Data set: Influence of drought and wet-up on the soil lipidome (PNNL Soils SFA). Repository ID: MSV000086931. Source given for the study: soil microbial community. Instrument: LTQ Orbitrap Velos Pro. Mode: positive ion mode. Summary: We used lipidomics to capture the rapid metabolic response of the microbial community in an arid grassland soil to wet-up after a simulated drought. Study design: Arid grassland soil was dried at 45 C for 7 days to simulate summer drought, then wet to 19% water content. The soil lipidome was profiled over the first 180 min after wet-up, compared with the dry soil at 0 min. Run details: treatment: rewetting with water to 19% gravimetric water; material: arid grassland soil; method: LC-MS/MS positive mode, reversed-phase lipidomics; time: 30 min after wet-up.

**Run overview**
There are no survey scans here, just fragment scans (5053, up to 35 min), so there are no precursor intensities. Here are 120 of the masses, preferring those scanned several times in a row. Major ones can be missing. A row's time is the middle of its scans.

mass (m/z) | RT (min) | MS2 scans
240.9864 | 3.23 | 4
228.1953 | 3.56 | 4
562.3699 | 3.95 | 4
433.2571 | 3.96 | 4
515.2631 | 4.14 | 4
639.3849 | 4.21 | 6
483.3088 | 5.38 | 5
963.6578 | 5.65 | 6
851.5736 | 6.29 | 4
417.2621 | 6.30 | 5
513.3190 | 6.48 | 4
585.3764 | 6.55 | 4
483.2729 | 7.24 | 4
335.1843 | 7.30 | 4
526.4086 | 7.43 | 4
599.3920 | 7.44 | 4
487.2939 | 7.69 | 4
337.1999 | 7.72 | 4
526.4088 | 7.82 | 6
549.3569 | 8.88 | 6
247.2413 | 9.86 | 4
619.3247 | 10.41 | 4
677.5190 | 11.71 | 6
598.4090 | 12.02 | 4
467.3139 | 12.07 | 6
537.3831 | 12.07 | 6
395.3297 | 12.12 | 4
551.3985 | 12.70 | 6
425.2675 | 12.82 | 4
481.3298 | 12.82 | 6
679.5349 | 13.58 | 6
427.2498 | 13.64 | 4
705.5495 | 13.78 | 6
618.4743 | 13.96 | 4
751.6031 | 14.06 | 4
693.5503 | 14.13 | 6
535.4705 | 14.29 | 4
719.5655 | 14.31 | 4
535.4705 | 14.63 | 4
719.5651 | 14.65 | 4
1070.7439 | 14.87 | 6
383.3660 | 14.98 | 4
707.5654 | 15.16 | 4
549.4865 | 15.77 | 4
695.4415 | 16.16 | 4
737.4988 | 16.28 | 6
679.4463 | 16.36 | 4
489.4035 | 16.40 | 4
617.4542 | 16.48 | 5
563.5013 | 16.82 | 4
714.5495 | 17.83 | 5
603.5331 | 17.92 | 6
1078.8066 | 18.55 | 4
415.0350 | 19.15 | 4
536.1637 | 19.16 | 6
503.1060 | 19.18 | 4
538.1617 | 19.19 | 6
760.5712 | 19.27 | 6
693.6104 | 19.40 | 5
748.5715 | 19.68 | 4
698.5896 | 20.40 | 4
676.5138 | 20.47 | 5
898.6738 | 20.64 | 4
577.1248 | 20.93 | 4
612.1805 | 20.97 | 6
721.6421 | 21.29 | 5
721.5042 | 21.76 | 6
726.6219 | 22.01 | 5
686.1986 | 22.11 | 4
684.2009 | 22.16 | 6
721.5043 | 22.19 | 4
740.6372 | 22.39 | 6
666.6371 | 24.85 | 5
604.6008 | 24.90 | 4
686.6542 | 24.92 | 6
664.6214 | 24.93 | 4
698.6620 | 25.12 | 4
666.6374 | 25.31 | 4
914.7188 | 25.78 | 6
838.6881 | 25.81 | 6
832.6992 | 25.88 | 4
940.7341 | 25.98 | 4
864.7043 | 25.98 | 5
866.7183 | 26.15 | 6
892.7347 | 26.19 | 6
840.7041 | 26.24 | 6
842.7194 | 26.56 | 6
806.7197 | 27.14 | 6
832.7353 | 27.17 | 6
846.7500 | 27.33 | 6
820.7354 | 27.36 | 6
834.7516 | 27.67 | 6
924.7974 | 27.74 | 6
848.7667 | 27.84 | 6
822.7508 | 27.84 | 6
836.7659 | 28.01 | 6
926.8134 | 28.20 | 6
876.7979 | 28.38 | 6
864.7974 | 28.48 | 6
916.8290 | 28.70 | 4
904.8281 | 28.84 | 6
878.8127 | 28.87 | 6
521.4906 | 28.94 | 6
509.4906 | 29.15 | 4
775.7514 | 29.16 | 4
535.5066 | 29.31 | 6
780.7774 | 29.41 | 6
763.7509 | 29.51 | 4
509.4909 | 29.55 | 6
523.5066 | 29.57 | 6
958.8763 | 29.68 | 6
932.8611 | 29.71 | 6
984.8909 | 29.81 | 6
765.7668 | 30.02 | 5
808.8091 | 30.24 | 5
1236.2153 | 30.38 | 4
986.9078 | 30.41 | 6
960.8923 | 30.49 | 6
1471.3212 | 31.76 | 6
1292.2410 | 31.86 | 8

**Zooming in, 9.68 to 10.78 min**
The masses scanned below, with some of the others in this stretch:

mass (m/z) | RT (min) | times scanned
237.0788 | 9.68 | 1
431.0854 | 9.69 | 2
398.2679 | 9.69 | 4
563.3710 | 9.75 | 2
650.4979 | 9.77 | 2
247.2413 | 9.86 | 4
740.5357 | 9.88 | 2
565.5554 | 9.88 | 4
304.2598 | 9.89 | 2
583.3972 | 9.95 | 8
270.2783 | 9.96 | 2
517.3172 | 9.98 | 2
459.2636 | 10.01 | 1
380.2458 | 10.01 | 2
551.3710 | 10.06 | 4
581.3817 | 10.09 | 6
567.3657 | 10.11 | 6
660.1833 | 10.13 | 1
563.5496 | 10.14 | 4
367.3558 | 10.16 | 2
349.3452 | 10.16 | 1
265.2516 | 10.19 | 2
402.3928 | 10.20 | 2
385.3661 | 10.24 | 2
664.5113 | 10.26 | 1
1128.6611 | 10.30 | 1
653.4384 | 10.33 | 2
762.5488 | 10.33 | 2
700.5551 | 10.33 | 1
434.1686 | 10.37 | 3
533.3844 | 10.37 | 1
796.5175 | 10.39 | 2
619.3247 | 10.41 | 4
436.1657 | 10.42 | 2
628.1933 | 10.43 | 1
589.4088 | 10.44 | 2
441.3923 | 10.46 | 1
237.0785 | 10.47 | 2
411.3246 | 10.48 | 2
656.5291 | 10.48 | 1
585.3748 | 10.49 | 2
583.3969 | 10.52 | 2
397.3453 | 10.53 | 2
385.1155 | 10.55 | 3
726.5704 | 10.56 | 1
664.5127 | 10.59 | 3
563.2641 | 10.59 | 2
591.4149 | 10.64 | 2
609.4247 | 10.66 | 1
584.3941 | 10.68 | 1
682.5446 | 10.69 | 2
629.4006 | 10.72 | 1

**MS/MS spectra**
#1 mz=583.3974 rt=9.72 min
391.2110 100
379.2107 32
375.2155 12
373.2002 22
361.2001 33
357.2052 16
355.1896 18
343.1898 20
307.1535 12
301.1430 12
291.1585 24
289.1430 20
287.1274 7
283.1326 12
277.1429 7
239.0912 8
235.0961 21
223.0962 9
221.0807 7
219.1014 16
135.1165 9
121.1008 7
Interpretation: Likely formula C36H54O6 ([M+H]+, ion C36H55O6+). Estimated probability 0.91.
Peaks:
391.2110 C22H31O6+ loss of C14H24
379.2107 C21H31O6+
375.2155 C22H31O5+
373.2002 C22H29O5+
361.2001 C21H29O5+
357.2052 C22H29O4+
355.1896 C22H27O4+
343.1898 C21H27O4+
307.1535 C17H23O5+
301.1430 C18H21O4+
291.1585 C17H23O4+
289.1430 C17H21O4+
287.1274 C17H19O4+
283.1326 C18H19O3+
277.1429 C16H21O4+
239.0912 C12H15O5+
235.0961 C13H15O4+
223.0962 C12H15O4+
221.0807 C12H13O4+
219.1014 C13H15O3+
135.1165 C10H15+
121.1008 C9H13+

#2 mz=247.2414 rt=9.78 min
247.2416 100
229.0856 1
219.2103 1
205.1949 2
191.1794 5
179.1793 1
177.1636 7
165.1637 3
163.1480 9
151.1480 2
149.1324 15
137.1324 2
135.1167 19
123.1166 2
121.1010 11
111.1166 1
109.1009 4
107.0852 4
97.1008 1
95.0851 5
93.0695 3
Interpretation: Composition C18H31+; not identified further. Estimated probability 1.00.
Peaks:
247.2416 C18H31+ (precursor)
205.1949 C15H25+ loss of C3H6
191.1794 C14H23+ loss of C4H8
179.1793 C13H23+ loss of C5H8
177.1636 C13H21+ loss of C5H10
165.1637 C12H21+ loss of C6H10
163.1480 C12H19+ loss of C6H12
151.1480 C11H19+ loss of C7H12
149.1324 C11H17+ loss of C7H14
137.1324 C10H17+ loss of C8H14
135.1167 C10H15+ loss of C8H16
123.1166 C9H15+ loss of C9H16
121.1010 C9H13+ loss of C9H18
109.1009 C8H13+ loss of C10H18
107.0852 C8H11+ loss of C10H20
97.1008 C7H13+ loss of C11H18
95.0851 C7H11+ loss of C11H20
93.0695 C7H9+ loss of C11H22

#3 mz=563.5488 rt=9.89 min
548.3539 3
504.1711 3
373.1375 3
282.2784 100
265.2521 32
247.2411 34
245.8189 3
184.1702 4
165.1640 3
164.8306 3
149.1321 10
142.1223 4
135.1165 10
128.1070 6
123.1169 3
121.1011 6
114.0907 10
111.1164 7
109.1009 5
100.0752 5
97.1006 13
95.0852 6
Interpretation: Composition C36H71N2O2+; not identified further. Estimated probability 1.00. Class: Fatty Acyls.
Peaks:
282.2784 C18H36NO+
265.2521 C18H33O+
247.2411 C18H31+
149.1321 C11H17+
142.1223 C8H16NO+
135.1165 C10H15+
128.1070 C7H14NO+
121.1011 C9H13+
114.0907 C6H12NO+
111.1164 C8H15+
109.1009 C8H13+
100.0752 C5H10NO+
97.1006 C7H13+
95.0852 C7H11+

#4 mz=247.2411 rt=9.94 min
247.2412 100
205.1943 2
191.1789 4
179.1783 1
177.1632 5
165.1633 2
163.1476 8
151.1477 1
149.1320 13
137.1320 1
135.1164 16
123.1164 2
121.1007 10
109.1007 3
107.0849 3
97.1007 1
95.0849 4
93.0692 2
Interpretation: Composition C18H31+; not identified further. Estimated probability 1.00.
Peaks:
247.2412 C18H31+ (precursor)
205.1943 C15H25+ loss of C3H6
191.1789 C14H23+ loss of C4H8
179.1783 C13H23+ loss of C5H8
177.1632 C13H21+ loss of C5H10
165.1633 C12H21+ loss of C6H10
163.1476 C12H19+ loss of C6H12
151.1477 C11H19+ loss of C7H12
149.1320 C11H17+ loss of C7H14
137.1320 C10H17+ loss of C8H14
135.1164 C10H15+ loss of C8H16
123.1164 C9H15+ loss of C9H16
121.1007 C9H13+ loss of C9H18
109.1007 C8H13+ loss of C10H18
107.0849 C8H11+ loss of C10H20
97.1007 C7H13+ loss of C11H18
95.0849 C7H11+ loss of C11H20
93.0692 C7H9+ loss of C11H22

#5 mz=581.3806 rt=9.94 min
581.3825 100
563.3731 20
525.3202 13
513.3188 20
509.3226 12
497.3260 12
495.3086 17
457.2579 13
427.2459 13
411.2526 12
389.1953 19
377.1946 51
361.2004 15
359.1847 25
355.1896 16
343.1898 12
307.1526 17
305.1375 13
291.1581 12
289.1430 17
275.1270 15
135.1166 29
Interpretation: Tentative composition C36H53O6+. Estimated probability 0.88.
Peaks:
581.3825 C36H53O6+ (precursor)
563.3731 C36H51O5+ loss of H2O
525.3202 C32H45O6+ loss of C4H8
513.3188 C31H45O6+ loss of C5H8
509.3226 C32H45O5+ loss of C4H8O
497.3260 C31H45O5+ loss of C5H8O
495.3086 C31H43O5+ loss of C5H10O
457.2579 C27H37O6+ loss of C9H16
427.2459 C26H35O5+ loss of C10H18O
411.2526 C26H35O4+ loss of C10H18O2
389.1953 C22H29O6+ loss of C14H24
377.1946 C21H29O6+
361.2004 C21H29O5+
359.1847 C21H27O5+
355.1896 C22H27O4+
343.1898 C21H27O4+
307.1526 C17H23O5+
305.1375 C17H21O5+
291.1581 C17H23O4+
289.1430 C17H21O4+
275.1270 C16H19O4+
135.1166 C10H15+

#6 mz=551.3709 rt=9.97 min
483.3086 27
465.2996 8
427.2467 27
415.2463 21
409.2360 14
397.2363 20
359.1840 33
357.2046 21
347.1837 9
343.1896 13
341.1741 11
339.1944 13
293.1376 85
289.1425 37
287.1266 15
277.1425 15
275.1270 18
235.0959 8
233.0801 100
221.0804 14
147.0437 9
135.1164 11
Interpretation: Tentative composition C35H51O5+. Estimated probability 0.76. Class: Prenol lipids.
Peaks:
483.3086 C30H43O5+ loss of C5H8
465.2996 C30H41O4+ loss of C5H10O
427.2467 C26H35O5+ loss of C9H16
415.2463 C25H35O5+ loss of C10H16
409.2360 C26H33O4+ loss of C9H18O
397.2363 C25H33O4+ loss of C10H18O
359.1840 C21H27O5+ loss of C14H24
357.2046 C22H29O4+ loss of C13H22O
347.1837 C20H27O5+
343.1896 C21H27O4+
341.1741 C21H25O4+
339.1944 C22H27O3+
293.1376 C16H21O5+
289.1425 C17H21O4+
287.1266 C17H19O4+
277.1425 C16H21O4+
275.1270 C16H19O4+
235.0959 C13H15O4+
233.0801 C13H13O4+
221.0804 C12H13O4+
147.0437 C9H7O2+
135.1164 C10H15+

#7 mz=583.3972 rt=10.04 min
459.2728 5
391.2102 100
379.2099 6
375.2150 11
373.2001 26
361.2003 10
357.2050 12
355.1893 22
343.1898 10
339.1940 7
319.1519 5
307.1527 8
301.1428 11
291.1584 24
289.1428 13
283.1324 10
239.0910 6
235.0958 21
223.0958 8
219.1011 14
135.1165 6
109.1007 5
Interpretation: Likely formula C36H54O6 ([M+H]+, ion C36H55O6+). Estimated probability 0.91.
Peaks:
459.2728 C27H39O6+ loss of C9H16
391.2102 C22H31O6+ loss of C14H24
379.2099 C21H31O6+
375.2150 C22H31O5+
373.2001 C22H29O5+
361.2003 C21H29O5+
357.2050 C22H29O4+
355.1893 C22H27O4+
343.1898 C21H27O4+
339.1940 C22H27O3+
319.1519 C18H23O5+
307.1527 C17H23O5+
301.1428 C18H21O4+
291.1584 C17H23O4+
289.1428 C17H21O4+
283.1324 C18H19O3+
239.0910 C12H15O5+
235.0958 C13H15O4+
223.0958 C12H15O4+
219.1011 C13H15O3+
135.1165 C10H15+
109.1007 C8H13+

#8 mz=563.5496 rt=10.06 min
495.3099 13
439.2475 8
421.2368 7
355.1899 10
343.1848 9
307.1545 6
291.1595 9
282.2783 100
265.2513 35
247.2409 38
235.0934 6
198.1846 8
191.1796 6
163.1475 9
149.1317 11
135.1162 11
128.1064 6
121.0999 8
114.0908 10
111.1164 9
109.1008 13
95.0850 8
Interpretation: Composition C36H71N2O2+; not identified further. Estimated probability 1.00. Class: Fatty Acyls.
Peaks:
282.2783 C18H36NO+
265.2513 C18H33O+
247.2409 C18H31+
198.1846 C12H24NO+
191.1796 C14H23+
163.1475 C12H19+
149.1317 C11H17+
135.1162 C10H15+
128.1064 C7H14NO+
121.0999 C9H13+
114.0908 C6H12NO+
111.1164 C8H15+
109.1008 C8H13+
95.0850 C7H11+

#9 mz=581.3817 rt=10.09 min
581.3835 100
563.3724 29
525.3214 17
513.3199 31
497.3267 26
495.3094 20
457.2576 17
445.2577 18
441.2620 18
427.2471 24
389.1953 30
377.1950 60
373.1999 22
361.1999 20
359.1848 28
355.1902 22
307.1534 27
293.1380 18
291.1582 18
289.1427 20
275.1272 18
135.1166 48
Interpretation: Tentative composition C36H53O6+. Estimated probability 0.88.
Peaks:
581.3835 C36H53O6+ (precursor)
563.3724 C36H51O5+ loss of H2O
513.3199 C31H45O6+ loss of C5H8
495.3094 C31H43O5+ loss of C5H10O
457.2576 C27H37O6+ loss of C9H16
445.2577 C26H37O6+ loss of C10H16
441.2620 C27H37O5+ loss of C9H16O
427.2471 C26H35O5+ loss of C10H18O
389.1953 C22H29O6+ loss of C14H24
377.1950 C21H29O6+
373.1999 C22H29O5+
361.1999 C21H29O5+
359.1848 C21H27O5+
355.1902 C22H27O4+
307.1534 C17H23O5+
293.1380 C16H21O5+
291.1582 C17H23O4+
289.1427 C17H21O4+
275.1272 C16H19O4+
135.1166 C10H15+

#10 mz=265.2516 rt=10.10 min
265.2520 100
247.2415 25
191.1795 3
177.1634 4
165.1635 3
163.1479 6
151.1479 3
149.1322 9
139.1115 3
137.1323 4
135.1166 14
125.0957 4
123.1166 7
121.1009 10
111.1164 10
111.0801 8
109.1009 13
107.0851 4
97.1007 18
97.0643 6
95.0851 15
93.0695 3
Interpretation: Composition C18H33O+; not identified further. Estimated probability 1.00. Class: Fatty Acyls.
Peaks:
265.2520 C18H33O+ (precursor)
247.2415 C18H31+ loss of H2O
191.1795 C14H23+ loss of C4H10O
177.1634 C13H21+ loss of C5H12O
165.1635 C12H21+ loss of C6H12O
163.1479 C12H19+ loss of C6H14O
151.1479 C11H19+ loss of C7H14O
149.1322 C11H17+ loss of C7H16O
139.1115 C9H15O+ loss of C9H18
137.1323 C10H17+ loss of C8H16O
135.1166 C10H15+ loss of C8H18O
125.0957 C8H13O+ loss of C10H20
123.1166 C9H15+ loss of C9H18O
121.1009 C9H13+ loss of C9H20O
111.1164 C8H15+ loss of C10H18O
111.0801 C7H11O+ loss of C11H22
109.1009 C8H13+ loss of C10H20O
107.0851 C8H11+ loss of C10H22O
97.1007 C7H13+ loss of C11H20O
97.0643 C6H9O+ loss of C12H24
95.0851 C7H11+ loss of C11H22O
93.0695 C7H9+ loss of C11H24O

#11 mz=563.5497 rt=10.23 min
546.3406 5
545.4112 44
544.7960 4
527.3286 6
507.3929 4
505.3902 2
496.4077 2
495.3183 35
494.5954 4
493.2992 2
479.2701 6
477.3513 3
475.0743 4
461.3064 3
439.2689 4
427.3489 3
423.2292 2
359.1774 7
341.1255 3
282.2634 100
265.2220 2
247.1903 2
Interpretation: Tentative composition C36H71N2O2+. A better scan would help confirm this. Much of the strong signal is not assigned to this ion.

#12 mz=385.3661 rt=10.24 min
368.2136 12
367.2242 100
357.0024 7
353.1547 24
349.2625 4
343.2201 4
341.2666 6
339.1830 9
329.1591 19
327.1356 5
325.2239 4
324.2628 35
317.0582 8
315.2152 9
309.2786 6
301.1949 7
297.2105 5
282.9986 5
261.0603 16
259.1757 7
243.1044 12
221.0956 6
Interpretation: Tentative composition C24H49O3+. Another ion of the same compound would help confirm this. Much of the strong signal is not assigned to this ion.

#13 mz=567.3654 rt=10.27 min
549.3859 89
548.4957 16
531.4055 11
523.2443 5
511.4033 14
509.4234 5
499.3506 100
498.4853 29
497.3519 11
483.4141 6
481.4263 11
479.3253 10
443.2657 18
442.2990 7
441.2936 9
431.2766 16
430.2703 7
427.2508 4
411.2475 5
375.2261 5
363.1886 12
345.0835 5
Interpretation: Tentative composition C35H51O6+. A better scan would help confirm this. Much of the strong signal is not assigned to this ion.

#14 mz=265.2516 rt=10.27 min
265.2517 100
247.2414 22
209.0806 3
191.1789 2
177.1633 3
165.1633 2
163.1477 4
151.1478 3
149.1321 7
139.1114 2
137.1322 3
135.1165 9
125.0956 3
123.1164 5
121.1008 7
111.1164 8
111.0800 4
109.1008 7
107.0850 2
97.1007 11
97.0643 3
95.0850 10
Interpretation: Composition C18H33O+; not identified further. Estimated probability 1.00. Class: Fatty Acyls.
Peaks:
265.2517 C18H33O+ (precursor)
247.2414 C18H31+ loss of H2O
191.1789 C14H23+ loss of C4H10O
177.1633 C13H21+ loss of C5H12O
165.1633 C12H21+ loss of C6H12O
163.1477 C12H19+ loss of C6H14O
151.1478 C11H19+ loss of C7H14O
149.1321 C11H17+ loss of C7H16O
139.1114 C9H15O+ loss of C9H18
137.1322 C10H17+ loss of C8H16O
135.1165 C10H15+ loss of C8H18O
125.0956 C8H13O+ loss of C10H20
123.1164 C9H15+ loss of C9H18O
121.1008 C9H13+ loss of C9H20O
111.1164 C8H15+ loss of C10H18O
111.0800 C7H11O+ loss of C11H22
109.1008 C8H13+ loss of C10H20O
107.0850 C8H11+ loss of C10H22O
97.1007 C7H13+ loss of C11H20O
97.0643 C6H9O+ loss of C12H24
95.0850 C7H11+ loss of C11H22O

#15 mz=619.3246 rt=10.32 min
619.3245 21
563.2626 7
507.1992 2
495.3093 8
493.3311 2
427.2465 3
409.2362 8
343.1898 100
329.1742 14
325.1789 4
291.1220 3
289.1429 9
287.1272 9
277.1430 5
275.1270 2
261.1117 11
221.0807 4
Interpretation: Formula candidates: C37H47O8+ 0.58. The first would be C37H46O8 as [M+H]+. If C37H47O8+: fragment formulas: 563.2626 C33H39O8+, 495.3093 C31H43O5+, 409.2362 C26H33O4+, 343.1898 C21H27O4+, 329.1742 C20H25O4+, 325.1789 C21H25O3+, 289.1429 C17H21O4+, 287.1272 C17H19O4+, 277.1430 C16H21O4+, 261.1117 C15H17O4+.

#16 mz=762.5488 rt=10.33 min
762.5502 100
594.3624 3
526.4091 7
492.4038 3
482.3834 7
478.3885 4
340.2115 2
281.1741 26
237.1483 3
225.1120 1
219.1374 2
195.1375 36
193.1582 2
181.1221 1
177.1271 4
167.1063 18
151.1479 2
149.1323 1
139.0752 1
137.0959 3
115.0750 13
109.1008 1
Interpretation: Small ions: 167.1063 C10H15O2+, 137.0959 C9H13O+, 115.0750 C6H11O2+.

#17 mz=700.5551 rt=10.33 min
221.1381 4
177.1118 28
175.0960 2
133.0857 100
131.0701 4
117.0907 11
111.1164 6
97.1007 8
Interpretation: Likely formula C36H74O11 ([M+NH4]+, ion C36H78NO11+). Estimated probability 0.99. Class: Organooxygen compounds.
Peaks:
177.1118 C8H17O4+
133.0857 C6H13O3+
131.0701 C6H11O3+
117.0907 C6H13O2+
111.1164 C8H15+
97.1007 C7H13+
Ranked candidates for C36H74O11 [M+NH4]+:
CCCCCCCCCCCCCCCCOCCOCCOCCOCCOCCOCCOCCOCCOCCOCCO: 0.50
none of these: 0.50

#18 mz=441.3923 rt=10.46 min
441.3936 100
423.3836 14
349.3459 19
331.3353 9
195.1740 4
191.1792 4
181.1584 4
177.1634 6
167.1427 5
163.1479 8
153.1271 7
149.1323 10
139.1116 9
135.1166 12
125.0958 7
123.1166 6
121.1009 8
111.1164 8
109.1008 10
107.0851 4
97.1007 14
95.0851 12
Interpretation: A weak lead: MG 24:1, C27H52O4, [M+H]+. Estimated probability 0.67.
Peaks:
441.3936 C27H53O4+ (precursor)
349.3459 C24H45O+ loss of C3H8O3
331.3353 C24H43+
195.1740 C13H23O+
191.1792 C14H23+
181.1584 C12H21O+
177.1634 C13H21+
167.1427 C11H19O+
163.1479 C12H19+
153.1271 C10H17O+
149.1323 C11H17+
139.1116 C9H15O+
135.1166 C10H15+
125.0958 C8H13O+
123.1166 C9H15+
121.1009 C9H13+
111.1164 C8H15+
109.1008 C8H13+
107.0851 C8H11+
97.1007 C7H13+
95.0851 C7H11+

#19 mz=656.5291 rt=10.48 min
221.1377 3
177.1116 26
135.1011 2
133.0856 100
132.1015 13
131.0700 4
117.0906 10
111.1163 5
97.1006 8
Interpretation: [M+NH4]+ of C34H70O10; a weak lead is CCCCCCCCCCCCCCCCOCCOCCOCCOCCOCCOCCOCCOCCOCCO or something close to it. Estimated probability 0.62. Class: Organooxygen compounds.
Peaks:
117.0906 C6H13O2+
111.1163 C8H15+
97.1006 C7H13+

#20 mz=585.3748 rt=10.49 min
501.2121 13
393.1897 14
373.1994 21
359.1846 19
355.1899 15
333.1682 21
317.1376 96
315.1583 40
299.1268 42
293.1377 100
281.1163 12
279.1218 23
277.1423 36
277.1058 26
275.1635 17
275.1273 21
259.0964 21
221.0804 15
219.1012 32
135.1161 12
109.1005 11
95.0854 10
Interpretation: Tentative composition C35H53O7+. Estimated probability 0.78.
Peaks:
393.1897 C21H29O7+ loss of C14H24
373.1994 C22H29O5+
359.1846 C21H27O5+
355.1899 C22H27O4+
333.1682 C19H25O5+
317.1376 C18H21O5+
315.1583 C19H23O4+
299.1268 C18H19O4+
293.1377 C16H21O5+
281.1163 C18H17O3+
279.1218 C15H19O5+
277.1423 C16H21O4+
277.1058 C15H17O5+
275.1635 C17H23O3+
275.1273 C16H19O4+
259.0964 C15H15O4+
221.0804 C12H13O4+
219.1012 C13H15O3+
135.1161 C10H15+
109.1005 C8H13+
95.0854 C7H11+

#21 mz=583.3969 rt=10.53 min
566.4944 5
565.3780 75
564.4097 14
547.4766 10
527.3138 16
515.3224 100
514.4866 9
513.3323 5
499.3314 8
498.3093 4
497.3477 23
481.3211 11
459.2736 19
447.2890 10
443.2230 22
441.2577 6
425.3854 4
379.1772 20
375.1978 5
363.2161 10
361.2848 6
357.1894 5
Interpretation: Tentative composition C36H55O6+. Much of the strong signal is not assigned to this ion.

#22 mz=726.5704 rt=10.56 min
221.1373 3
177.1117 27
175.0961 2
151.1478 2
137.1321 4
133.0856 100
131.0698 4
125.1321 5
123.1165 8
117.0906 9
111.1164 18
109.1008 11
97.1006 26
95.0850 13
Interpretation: Likely formula C38H76O11 ([M+NH4]+, ion C38H80NO11+). Estimated probability 0.90. Class: Organooxygen compounds.
Peaks:
125.1321 C9H17+
123.1165 C9H15+
117.0906 C6H13O2+
111.1164 C8H15+
109.1008 C8H13+
97.1006 C7H13+
95.0850 C7H11+
Ranked candidates for C38H76O11 [M+NH4]+:
CCCCCCCCC=CCCCCCCCCOCCOCCOCCOCCOCCOCCOCCOCCOCCOCCO: 0.47
CCCCCCCCC=CCCCCCCCCC(O)COCCOCCOCCOCCOCCOCCOCCOCCOCCO (in silico): 0.03
none of these: 0.50

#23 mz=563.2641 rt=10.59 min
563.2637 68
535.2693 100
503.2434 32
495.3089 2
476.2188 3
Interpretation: Tentative composition C34H35N4O4+. Estimated probability 0.82. Class: Tetrapyrroles and derivatives.
Peaks:
563.2637 C34H35N4O4+ (precursor)
535.2693 C33H35N4O3+ loss of CO
503.2434 C32H31N4O2+ loss of C2H4O2
Ranked candidates for C34H34N4O4 [M+H]+:
C=CC1=C(C)c2cc3[nH]c(cc4nc(cc5[nH]c(cc1n2)c(C)c5CCC(=O)O)C(CCOC=O)=C4C)c(C)c3C=C: 0.20
none of these: 0.80

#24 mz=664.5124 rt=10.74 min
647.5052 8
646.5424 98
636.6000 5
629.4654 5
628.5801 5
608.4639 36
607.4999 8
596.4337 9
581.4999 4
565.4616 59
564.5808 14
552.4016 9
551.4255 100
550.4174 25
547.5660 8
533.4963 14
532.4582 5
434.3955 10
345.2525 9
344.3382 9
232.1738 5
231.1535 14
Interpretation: Tentative composition C39H70NO7+. A better scan would help confirm this.

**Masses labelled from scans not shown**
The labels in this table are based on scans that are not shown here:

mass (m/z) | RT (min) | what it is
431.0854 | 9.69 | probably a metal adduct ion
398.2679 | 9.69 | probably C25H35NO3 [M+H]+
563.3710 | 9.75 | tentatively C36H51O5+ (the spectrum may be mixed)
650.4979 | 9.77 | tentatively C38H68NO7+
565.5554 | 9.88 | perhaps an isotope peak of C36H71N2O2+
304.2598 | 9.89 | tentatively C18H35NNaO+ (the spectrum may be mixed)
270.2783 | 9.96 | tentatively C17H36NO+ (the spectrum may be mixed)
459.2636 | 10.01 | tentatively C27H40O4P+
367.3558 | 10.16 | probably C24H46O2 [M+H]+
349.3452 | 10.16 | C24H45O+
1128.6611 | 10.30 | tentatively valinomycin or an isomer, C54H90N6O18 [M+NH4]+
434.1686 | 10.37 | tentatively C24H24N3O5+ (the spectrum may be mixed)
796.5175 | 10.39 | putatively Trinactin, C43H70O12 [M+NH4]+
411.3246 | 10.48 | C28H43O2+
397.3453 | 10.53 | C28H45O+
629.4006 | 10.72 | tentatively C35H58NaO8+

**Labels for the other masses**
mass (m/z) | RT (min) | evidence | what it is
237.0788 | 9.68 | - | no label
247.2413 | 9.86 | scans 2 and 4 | C18H31+
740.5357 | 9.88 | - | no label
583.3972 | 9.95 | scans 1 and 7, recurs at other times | probably C36H54O6 [M+H]+ (perhaps background, or a peak's tail)
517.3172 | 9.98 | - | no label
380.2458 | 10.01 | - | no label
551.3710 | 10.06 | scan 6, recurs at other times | tentatively C35H51O5+ (perhaps background, or a peak's tail)
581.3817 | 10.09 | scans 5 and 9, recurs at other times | tentatively C36H53O6+ (perhaps background, or a peak's tail)
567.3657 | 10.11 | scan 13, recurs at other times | tentatively C35H51O6+ (the spectrum may be mixed) (perhaps background, or a peak's tail)
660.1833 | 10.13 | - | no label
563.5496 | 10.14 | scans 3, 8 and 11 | C36H71N2O2+
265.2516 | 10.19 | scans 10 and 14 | C18H33O+
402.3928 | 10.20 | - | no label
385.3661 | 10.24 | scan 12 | tentatively C24H49O3+ (the spectrum may be mixed)
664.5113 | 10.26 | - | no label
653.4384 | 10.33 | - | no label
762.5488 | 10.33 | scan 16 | no label
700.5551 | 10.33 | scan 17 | probably C36H74O11 [M+NH4]+
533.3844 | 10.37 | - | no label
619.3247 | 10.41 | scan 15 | no label
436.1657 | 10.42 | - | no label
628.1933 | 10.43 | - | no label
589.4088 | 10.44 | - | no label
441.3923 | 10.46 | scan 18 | tentatively MG 24:1, C27H52O4 [M+H]+
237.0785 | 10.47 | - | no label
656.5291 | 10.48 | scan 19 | tentatively CCCCCCCCCCCCCCCCOCCOCCOCCOCCOCCOCCOCCOCCOCCO or an isomer, C34H70O10 [M+NH4]+, usually a lab contaminant
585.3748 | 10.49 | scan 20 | tentatively C35H53O7+
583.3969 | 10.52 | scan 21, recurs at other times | tentatively C36H55O6+ (the spectrum may be mixed) (perhaps background, or a peak's tail)
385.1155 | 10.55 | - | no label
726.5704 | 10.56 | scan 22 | probably C38H76O11 [M+NH4]+
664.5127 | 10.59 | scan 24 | tentatively C39H70NO7+
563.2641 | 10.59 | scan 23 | tentatively C34H35N4O4+
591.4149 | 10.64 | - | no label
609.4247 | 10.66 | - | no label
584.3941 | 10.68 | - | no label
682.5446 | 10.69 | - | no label